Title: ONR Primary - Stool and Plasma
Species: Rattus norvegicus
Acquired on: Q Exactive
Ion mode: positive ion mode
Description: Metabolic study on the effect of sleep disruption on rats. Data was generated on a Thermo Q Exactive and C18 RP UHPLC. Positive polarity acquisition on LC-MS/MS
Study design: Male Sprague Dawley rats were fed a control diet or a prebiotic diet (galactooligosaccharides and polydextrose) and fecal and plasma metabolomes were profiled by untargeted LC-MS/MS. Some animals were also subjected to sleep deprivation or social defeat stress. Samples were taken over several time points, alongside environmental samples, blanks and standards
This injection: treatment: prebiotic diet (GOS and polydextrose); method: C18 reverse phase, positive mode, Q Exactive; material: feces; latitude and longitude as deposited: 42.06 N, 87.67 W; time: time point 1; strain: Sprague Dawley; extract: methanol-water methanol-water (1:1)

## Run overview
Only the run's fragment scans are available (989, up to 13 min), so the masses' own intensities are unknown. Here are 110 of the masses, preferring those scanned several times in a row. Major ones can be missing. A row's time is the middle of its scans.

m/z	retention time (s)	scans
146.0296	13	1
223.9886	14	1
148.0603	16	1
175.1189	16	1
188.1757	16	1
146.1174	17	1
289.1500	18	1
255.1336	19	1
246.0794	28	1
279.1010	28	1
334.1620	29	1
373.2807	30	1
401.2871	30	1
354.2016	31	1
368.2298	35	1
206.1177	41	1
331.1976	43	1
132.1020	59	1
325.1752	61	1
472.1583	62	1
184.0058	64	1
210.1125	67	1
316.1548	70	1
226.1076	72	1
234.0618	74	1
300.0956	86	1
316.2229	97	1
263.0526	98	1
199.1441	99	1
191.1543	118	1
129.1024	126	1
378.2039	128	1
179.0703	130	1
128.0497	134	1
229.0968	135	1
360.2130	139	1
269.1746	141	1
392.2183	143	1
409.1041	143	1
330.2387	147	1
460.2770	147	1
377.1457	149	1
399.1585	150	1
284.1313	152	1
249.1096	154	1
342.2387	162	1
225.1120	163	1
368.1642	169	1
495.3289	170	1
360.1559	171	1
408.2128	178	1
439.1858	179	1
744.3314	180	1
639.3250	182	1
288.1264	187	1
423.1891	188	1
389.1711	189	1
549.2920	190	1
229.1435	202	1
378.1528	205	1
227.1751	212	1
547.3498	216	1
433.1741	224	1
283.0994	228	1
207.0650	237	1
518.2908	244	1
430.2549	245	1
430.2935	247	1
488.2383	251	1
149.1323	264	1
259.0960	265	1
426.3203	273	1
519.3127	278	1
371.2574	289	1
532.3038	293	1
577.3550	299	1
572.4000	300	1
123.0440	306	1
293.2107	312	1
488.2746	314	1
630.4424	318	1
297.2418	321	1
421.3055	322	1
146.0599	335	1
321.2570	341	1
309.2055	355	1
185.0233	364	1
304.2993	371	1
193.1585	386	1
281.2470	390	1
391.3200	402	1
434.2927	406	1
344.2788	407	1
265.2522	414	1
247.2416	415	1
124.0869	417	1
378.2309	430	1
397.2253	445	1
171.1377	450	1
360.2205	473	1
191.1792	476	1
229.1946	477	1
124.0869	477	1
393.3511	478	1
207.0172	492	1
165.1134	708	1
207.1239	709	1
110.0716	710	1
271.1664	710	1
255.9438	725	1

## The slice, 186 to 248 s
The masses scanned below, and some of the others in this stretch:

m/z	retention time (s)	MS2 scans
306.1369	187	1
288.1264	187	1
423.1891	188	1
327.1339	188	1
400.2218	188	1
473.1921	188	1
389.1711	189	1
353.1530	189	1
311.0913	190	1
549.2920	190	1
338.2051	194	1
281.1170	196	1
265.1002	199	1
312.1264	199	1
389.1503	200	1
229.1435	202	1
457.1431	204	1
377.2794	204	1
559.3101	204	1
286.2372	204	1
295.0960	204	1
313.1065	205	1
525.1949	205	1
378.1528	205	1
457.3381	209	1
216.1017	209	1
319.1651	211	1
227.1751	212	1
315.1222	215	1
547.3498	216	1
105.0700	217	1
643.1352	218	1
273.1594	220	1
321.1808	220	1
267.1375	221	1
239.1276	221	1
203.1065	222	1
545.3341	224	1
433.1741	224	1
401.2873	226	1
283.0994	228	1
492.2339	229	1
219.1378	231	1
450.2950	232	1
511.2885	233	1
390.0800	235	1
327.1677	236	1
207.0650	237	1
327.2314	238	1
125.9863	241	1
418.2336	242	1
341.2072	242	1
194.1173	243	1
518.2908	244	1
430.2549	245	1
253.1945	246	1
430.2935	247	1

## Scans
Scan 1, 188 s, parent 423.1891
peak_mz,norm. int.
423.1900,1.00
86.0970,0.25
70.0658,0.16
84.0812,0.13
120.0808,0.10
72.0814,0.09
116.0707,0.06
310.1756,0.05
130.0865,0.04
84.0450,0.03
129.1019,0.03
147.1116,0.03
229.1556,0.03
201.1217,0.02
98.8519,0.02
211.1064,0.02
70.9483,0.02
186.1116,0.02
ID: Fragments with one fitting formula: 130.0865 C6H12NO2+, 120.0808 C8H10N+, 116.0707 C5H10NO2+, 86.0970 C5H12N+, 84.0812 C5H10N+, 84.0450 C4H6NO+, 72.0814 C4H10N+, 70.0658 C4H8N+. No confident formula. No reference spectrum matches.

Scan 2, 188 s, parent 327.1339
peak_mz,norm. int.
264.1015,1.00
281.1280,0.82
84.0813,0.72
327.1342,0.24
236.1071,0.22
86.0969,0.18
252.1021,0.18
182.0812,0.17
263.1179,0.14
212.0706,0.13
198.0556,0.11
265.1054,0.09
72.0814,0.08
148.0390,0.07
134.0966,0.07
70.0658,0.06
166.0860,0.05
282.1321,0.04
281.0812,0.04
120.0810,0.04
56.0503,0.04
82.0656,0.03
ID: C18H19N2O4+; most likely C18H18N2O4 as [M+H]+. No structure assigned. Confidence 0.83.
Assigned peaks:
- 70.0658 = C4H8N+
- 72.0814 = C4H10N+
- 84.0813 = C5H10N+
- 86.0969 = C5H12N+
- 134.0966 = C9H12N+
- 148.0390 = C8H6NO2+
- 166.0860 = C9H12NO2+
- 182.0812 = C9H12NO3+
- 198.0556 = C12H8NO2+
- 212.0706 = C13H10NO2+
- 236.1071 = C16H14NO+ (loss of C2H5NO3)
- 252.1021 = C16H14NO2+ (loss of C2H5NO2)
- 263.1179 = C17H15N2O+ (loss of CH2O2 + H2O)
- 264.1015 = C17H14NO2+ (loss of CH5NO2)
- 281.0812 = C17H13O4+ (loss of CH6N2)
- 281.1280 = C17H17N2O2+ (loss of CH2O2)
- 327.1342 = precursor
Ranked candidates for C18H18N2O4 [M+H]+:
- NC(CCCCN1C(=O)c2cccc3cccc(c23)C1=O)C(=O)O (in silico) 18%
- not listed 82%

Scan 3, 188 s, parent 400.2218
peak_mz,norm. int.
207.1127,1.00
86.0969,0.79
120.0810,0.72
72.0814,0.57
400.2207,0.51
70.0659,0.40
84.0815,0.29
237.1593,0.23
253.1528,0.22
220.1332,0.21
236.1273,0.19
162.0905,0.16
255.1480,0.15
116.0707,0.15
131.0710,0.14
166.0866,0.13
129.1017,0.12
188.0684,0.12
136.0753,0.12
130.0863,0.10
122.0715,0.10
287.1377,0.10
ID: Ion formula probably C20H31N3NaO4+. This ion alone may not settle the call. Confidence 0.73.
Assigned peaks:
- 70.0659 = C4H8N+
- 72.0814 = C4H10N+
- 84.0815 = C5H10N+
- 86.0969 = C5H12N+
- 116.0707 = C5H10NO2+
- 120.0810 = C8H10N+
- 122.0715 = C6H8N3+
- 129.1017 = C6H13N2O+
- 130.0863 = C6H12NO2+
- 131.0710 = C6H11O3+
- 136.0753 = C8H10NO+
- 166.0866 = C9H12NO2+
- 188.0684 = C9H11NNaO2+
- 207.1127 = C11H15N2O2+
- 220.1332 = C13H18NO2+
- 236.1273 = C13H18NO3+
- 237.1593 = C13H21N2O2+
- 253.1528 = C11H22N2NaO3+
- 255.1480 = C14H20N2NaO+
- 287.1377 = C14H20N2NaO3+
- 400.2207 = precursor

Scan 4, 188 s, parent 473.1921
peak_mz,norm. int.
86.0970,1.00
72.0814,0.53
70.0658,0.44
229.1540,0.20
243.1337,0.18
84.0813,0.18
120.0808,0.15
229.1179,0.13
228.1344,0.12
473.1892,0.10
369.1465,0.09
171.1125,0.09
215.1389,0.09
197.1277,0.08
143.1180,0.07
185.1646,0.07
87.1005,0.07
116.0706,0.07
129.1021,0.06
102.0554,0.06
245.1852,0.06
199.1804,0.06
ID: Fragments with one fitting formula: 120.0808 C8H10N+, 116.0706 C5H10NO2+, 102.0554 C4H8NO2+, 86.0970 C5H12N+, 84.0813 C5H10N+, 72.0814 C4H10N+, 70.0658 C4H8N+. Formula candidates: C24H29N2O8+, score 0.16. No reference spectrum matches.

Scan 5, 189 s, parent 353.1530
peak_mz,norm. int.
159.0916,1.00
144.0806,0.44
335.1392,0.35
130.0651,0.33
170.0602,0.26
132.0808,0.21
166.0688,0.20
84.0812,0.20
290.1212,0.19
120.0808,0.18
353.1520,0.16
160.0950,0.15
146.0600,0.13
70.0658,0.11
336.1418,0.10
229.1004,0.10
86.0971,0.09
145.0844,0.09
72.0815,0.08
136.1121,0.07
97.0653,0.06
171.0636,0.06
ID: Fragments with one fitting formula: 159.0916 C10H11N2+, 144.0806 C10H10N+, 136.1121 C9H14N+, 132.0808 C9H10N+, 130.0651 C9H8N+, 120.0808 C8H10N+, 97.0653 C6H9O+, 86.0971 C5H12N+, 84.0812 C5H10N+, 72.0815 C4H10N+, 70.0658 C4H8N+. No confident formula. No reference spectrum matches.

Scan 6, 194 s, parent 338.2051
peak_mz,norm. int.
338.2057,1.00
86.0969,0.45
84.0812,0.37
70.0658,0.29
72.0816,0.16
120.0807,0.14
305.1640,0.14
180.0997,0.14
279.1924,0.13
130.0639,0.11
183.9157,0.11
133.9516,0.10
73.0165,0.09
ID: Fragments with one fitting formula: 120.0807 C8H10N+, 86.0969 C5H12N+, 84.0812 C5H10N+, 72.0816 C4H10N+, 70.0658 C4H8N+. No confident formula. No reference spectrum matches.

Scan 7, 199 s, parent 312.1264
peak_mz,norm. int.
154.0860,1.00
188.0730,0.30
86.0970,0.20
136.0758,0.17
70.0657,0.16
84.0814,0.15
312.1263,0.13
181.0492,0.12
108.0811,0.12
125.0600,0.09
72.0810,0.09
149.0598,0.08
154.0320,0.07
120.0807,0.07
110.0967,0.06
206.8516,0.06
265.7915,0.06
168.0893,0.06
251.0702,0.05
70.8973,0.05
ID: Fragments with one fitting formula: 136.0758 C8H10NO+, 125.0600 C7H9O2+, 120.0807 C8H10N+, 110.0967 C7H12N+, 108.0811 C7H10N+, 86.0970 C5H12N+, 84.0814 C5H10N+, 72.0810 C4H10N+, 70.0657 C4H8N+. No confident formula. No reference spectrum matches.

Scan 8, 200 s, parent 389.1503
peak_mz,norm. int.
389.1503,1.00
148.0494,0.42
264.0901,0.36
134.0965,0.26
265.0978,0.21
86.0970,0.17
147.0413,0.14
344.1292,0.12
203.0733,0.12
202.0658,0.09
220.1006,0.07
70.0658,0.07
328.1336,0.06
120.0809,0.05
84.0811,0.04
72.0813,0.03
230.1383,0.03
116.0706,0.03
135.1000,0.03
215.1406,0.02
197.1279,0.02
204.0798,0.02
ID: Losses from the precursor: CH3NO to 344.1292. Fragments with one fitting formula: 134.0965 C9H12N+, 120.0809 C8H10N+, 116.0706 C5H10NO2+, 86.0970 C5H12N+, 84.0811 C5H10N+, 72.0813 C4H10N+, 70.0658 C4H8N+. No confident formula. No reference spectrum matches.

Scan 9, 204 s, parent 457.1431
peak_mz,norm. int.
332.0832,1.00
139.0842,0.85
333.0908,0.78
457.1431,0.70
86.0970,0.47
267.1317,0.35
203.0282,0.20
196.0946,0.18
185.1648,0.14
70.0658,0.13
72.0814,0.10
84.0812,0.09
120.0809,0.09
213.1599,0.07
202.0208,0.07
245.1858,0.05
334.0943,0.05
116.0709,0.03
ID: Fragments with one fitting formula: 120.0809 C8H10N+, 86.0970 C5H12N+, 84.0812 C5H10N+, 72.0814 C4H10N+, 70.0658 C4H8N+. No confident formula. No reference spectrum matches.

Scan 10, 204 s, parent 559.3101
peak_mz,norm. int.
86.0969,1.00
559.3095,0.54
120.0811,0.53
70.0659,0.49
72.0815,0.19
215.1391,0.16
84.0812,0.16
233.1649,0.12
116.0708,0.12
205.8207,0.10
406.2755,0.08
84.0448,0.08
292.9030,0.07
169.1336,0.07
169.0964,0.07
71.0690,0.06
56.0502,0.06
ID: Fragments with one fitting formula: 120.0811 C8H10N+, 116.0708 C5H10NO2+, 86.0969 C5H12N+, 84.0812 C5H10N+, 84.0448 C4H6NO+, 72.0815 C4H10N+, 70.0659 C4H8N+, 56.0502 C3H6N+. No confident formula. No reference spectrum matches.

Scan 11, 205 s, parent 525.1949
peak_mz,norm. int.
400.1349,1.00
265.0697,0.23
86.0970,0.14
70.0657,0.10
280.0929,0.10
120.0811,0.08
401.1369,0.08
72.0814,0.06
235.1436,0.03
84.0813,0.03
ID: Fragments with one fitting formula: 120.0811 C8H10N+, 86.0970 C5H12N+, 72.0814 C4H10N+, 70.0657 C4H8N+. No confident formula. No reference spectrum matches.

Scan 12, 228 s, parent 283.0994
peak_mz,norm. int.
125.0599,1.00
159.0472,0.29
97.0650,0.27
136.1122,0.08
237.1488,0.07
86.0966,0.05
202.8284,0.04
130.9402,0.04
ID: Ion formula probably C14H19O4S+. Confidence 0.70.
Assigned peaks:
- 97.0650 = C6H9O+
- 125.0599 = C7H9O2+
- 159.0472 = C7H11O2S+

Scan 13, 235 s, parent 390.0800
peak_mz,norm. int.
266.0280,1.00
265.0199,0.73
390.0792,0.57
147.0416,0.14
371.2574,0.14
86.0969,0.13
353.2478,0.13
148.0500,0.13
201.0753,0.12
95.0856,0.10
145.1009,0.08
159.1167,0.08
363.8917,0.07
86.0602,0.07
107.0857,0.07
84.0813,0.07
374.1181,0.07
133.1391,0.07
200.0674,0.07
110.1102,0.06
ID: Fragments with one fitting formula: 159.1167 C12H15+, 145.1009 C11H13+, 107.0857 C8H11+, 95.0856 C7H11+, 86.0969 C5H12N+, 86.0602 C4H8NO+, 84.0813 C5H10N+. No confident formula. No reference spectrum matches.

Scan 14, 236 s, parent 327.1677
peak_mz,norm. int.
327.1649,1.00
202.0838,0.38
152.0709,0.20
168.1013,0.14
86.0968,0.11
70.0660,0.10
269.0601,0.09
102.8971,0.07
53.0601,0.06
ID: Fragments with one fitting formula: 152.0709 C8H10NO2+, 86.0968 C5H12N+, 70.0660 C4H8N+. No confident formula. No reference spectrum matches.

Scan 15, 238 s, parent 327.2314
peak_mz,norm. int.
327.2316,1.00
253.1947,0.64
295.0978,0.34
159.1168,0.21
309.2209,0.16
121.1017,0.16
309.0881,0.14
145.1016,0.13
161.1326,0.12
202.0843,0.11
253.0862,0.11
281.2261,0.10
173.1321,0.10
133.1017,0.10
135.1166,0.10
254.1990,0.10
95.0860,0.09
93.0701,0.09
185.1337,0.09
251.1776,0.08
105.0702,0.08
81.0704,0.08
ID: Losses from the precursor: H2O to 309.2209, CH2O2 to 281.2261. Fragments with one fitting formula: 173.1321 C13H17+, 161.1326 C12H17+, 159.1168 C12H15+, 145.1016 C11H13+, 135.1166 C10H15+, 133.1017 C10H13+, 121.1017 C9H13+, 105.0702 C8H9+, 95.0860 C7H11+, 93.0701 C7H9+, 81.0704 C6H9+. No confident formula. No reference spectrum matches.

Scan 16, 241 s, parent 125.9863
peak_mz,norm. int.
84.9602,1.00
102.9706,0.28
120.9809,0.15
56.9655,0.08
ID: Likely calcium adduct ion: CaC3H4NO2+. Confidence 0.65.

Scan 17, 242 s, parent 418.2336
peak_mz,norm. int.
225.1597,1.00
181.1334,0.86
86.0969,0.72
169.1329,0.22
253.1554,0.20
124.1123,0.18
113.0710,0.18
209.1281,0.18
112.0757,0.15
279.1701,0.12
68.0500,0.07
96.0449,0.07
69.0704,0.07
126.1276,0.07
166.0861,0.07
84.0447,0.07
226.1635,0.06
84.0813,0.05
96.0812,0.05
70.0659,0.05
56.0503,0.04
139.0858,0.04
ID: Fragments with one fitting formula: 126.1276 C8H16N+, 124.1123 C8H14N+, 113.0710 C5H9N2O+, 112.0757 C6H10NO+, 96.0812 C6H10N+, 96.0449 C5H6NO+, 86.0969 C5H12N+, 84.0813 C5H10N+, 84.0447 C4H6NO+, 69.0704 C5H9+, 68.0500 C4H6N+. Formula candidates: C22H32N3O5+, score 0.36. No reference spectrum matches.

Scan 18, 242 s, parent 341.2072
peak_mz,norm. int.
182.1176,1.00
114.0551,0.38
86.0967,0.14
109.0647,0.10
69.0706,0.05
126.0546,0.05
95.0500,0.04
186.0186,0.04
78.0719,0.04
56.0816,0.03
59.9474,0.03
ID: C17H29N2O5+; most likely C17H28N2O5 as [M+H]+. No structure assigned. Confidence 0.87.
Assigned peaks:
- 69.0706 = C5H9+
- 86.0967 = C5H12N+
- 95.0500 = C6H7O+
- 109.0647 = C7H9O+
- 114.0551 = C5H8NO2+
- 126.0546 = C6H8NO2+
- 182.1176 = C10H16NO2+

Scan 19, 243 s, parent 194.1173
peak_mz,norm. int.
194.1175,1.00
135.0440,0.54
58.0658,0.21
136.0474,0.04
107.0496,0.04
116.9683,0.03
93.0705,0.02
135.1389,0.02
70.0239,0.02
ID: Tentatively (4-carboxyphenyl)methyl-trimethylazanium, C[N+](C)(C)Cc1ccc(C(=O)O)cc1 (C11H16NO2, [M]+). Confidence 0.57.
Assigned peaks:
- 58.0658 = C3H8N+
- 93.0705 = C7H9+
- 107.0496 = C7H7O+ (loss of C4H9NO)
- 135.0440 = C8H7O2+ (loss of C3H9N)
- 194.1175 = precursor
Ranked candidates for C11H16NO2 [M]+:
- (4-carboxyphenyl)methyl-trimethylazanium, C[N+](C)(C)Cc1ccc(C(=O)O)cc1 57%
- (3-carboxyphenyl)methyl-trimethylazanium, C[N+](C)(C)Cc1cccc(C(=O)O)c1 6%
- not listed 37%

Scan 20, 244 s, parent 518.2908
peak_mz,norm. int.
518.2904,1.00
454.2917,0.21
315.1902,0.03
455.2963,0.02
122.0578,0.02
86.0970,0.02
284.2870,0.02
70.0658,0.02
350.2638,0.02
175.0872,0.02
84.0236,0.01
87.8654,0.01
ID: Ion formula probably C27H45NNaO5S+. A better scan would help confirm this. Confidence 0.69.
Assigned peaks:
- 70.0658 = C4H8N+
- 86.0970 = C5H12N+
- 122.0578 = C5H9NNaO+
- 454.2917 = C26H41NNaO4+ (loss of CH4OS)
- 518.2904 = precursor

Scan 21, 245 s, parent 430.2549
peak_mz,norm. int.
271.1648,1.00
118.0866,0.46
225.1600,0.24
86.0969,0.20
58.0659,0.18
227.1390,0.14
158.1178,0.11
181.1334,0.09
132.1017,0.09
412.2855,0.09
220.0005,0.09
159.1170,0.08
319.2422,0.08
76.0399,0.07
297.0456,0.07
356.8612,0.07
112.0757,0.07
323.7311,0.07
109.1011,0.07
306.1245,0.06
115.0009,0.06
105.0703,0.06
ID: Fragments with one fitting formula: 159.1170 C12H15+, 158.1178 C8H16NO2+, 118.0866 C5H12NO2+, 109.1011 C8H13+, 105.0703 C8H9+, 86.0969 C5H12N+, 76.0399 C2H6NO2+, 58.0659 C3H8N+. Formula candidates: C20H36N3O7+, score 0.12. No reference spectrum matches.

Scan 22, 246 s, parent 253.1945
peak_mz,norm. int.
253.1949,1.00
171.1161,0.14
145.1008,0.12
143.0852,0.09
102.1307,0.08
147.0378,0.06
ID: Ion formula probably C19H25+. Confidence 0.64.
Assigned peaks:
- 143.0852 = C11H11+
- 145.1008 = C11H13+
- 171.1161 = C13H15+ (loss of C6H10)
- 253.1949 = precursor

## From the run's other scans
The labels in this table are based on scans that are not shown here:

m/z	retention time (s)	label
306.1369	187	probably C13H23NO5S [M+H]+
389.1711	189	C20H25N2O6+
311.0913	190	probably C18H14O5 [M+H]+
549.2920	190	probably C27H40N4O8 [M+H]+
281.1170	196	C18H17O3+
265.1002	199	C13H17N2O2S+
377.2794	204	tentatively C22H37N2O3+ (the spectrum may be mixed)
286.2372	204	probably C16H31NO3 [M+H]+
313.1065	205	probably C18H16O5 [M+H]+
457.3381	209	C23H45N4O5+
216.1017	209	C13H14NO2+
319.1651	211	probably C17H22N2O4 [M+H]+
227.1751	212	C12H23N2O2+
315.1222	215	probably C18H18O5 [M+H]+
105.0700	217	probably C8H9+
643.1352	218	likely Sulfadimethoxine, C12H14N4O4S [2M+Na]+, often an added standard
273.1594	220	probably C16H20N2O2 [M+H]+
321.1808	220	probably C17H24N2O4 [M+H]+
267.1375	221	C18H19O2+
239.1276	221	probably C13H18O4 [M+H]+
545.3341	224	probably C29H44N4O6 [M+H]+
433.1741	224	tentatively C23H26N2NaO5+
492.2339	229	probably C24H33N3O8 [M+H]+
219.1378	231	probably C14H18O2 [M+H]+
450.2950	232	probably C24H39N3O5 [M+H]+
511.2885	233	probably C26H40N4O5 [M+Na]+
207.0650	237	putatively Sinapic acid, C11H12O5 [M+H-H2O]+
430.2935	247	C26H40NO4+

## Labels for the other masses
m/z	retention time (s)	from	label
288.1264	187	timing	probably [M+H-H2O]+ of the molecule that gives 306.1369 (C13H23NO5S)
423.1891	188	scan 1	no label
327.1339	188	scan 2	probably C18H18N2O4 [M+H]+
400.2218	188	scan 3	tentatively C20H31N3NaO4+
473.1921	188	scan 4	no label
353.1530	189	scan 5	no label
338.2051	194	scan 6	no label
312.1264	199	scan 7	no label
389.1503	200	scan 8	no label
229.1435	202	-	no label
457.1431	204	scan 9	no label
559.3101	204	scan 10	no label
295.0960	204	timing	probably [M+H-H2O]+ of the molecule that gives 313.1065 (C18H16O5)
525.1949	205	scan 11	no label
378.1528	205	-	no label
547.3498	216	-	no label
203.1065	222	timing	probably [M+H-2H2O]+ of the molecule that gives 239.1276 (C13H18O4)
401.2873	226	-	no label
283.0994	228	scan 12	tentatively C14H19O4S+
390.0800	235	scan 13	no label
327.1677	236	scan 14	no label
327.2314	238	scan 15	no label
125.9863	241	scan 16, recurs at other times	probably a calcium adduct ion (perhaps background, or a peak's tail)
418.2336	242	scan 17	no label
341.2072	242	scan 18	probably C17H28N2O5 [M+H]+
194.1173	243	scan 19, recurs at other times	tentatively (4-carboxyphenyl)methyl-trimethylazanium, C11H16NO2 [M]+, usually a lab contaminant (perhaps background, or a peak's tail)
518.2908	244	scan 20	tentatively C27H45NNaO5S+
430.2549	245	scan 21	no label
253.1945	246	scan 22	tentatively C19H25+

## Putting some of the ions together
- At 187 s, 2 masses probably come from one molecule, C13H23NO5S: 306.1369 [M+H]+ and 288.1264 [M+H-H2O]+.
- At 205 s, 2 masses probably come from one molecule, C18H16O5: 313.1065 [M+H]+ and 295.0960 [M+H-H2O]+.
- At 221 s, 2 masses probably come from one molecule, C13H18O4: 239.1276 [M+H]+ and 203.1065 [M+H-2H2O]+.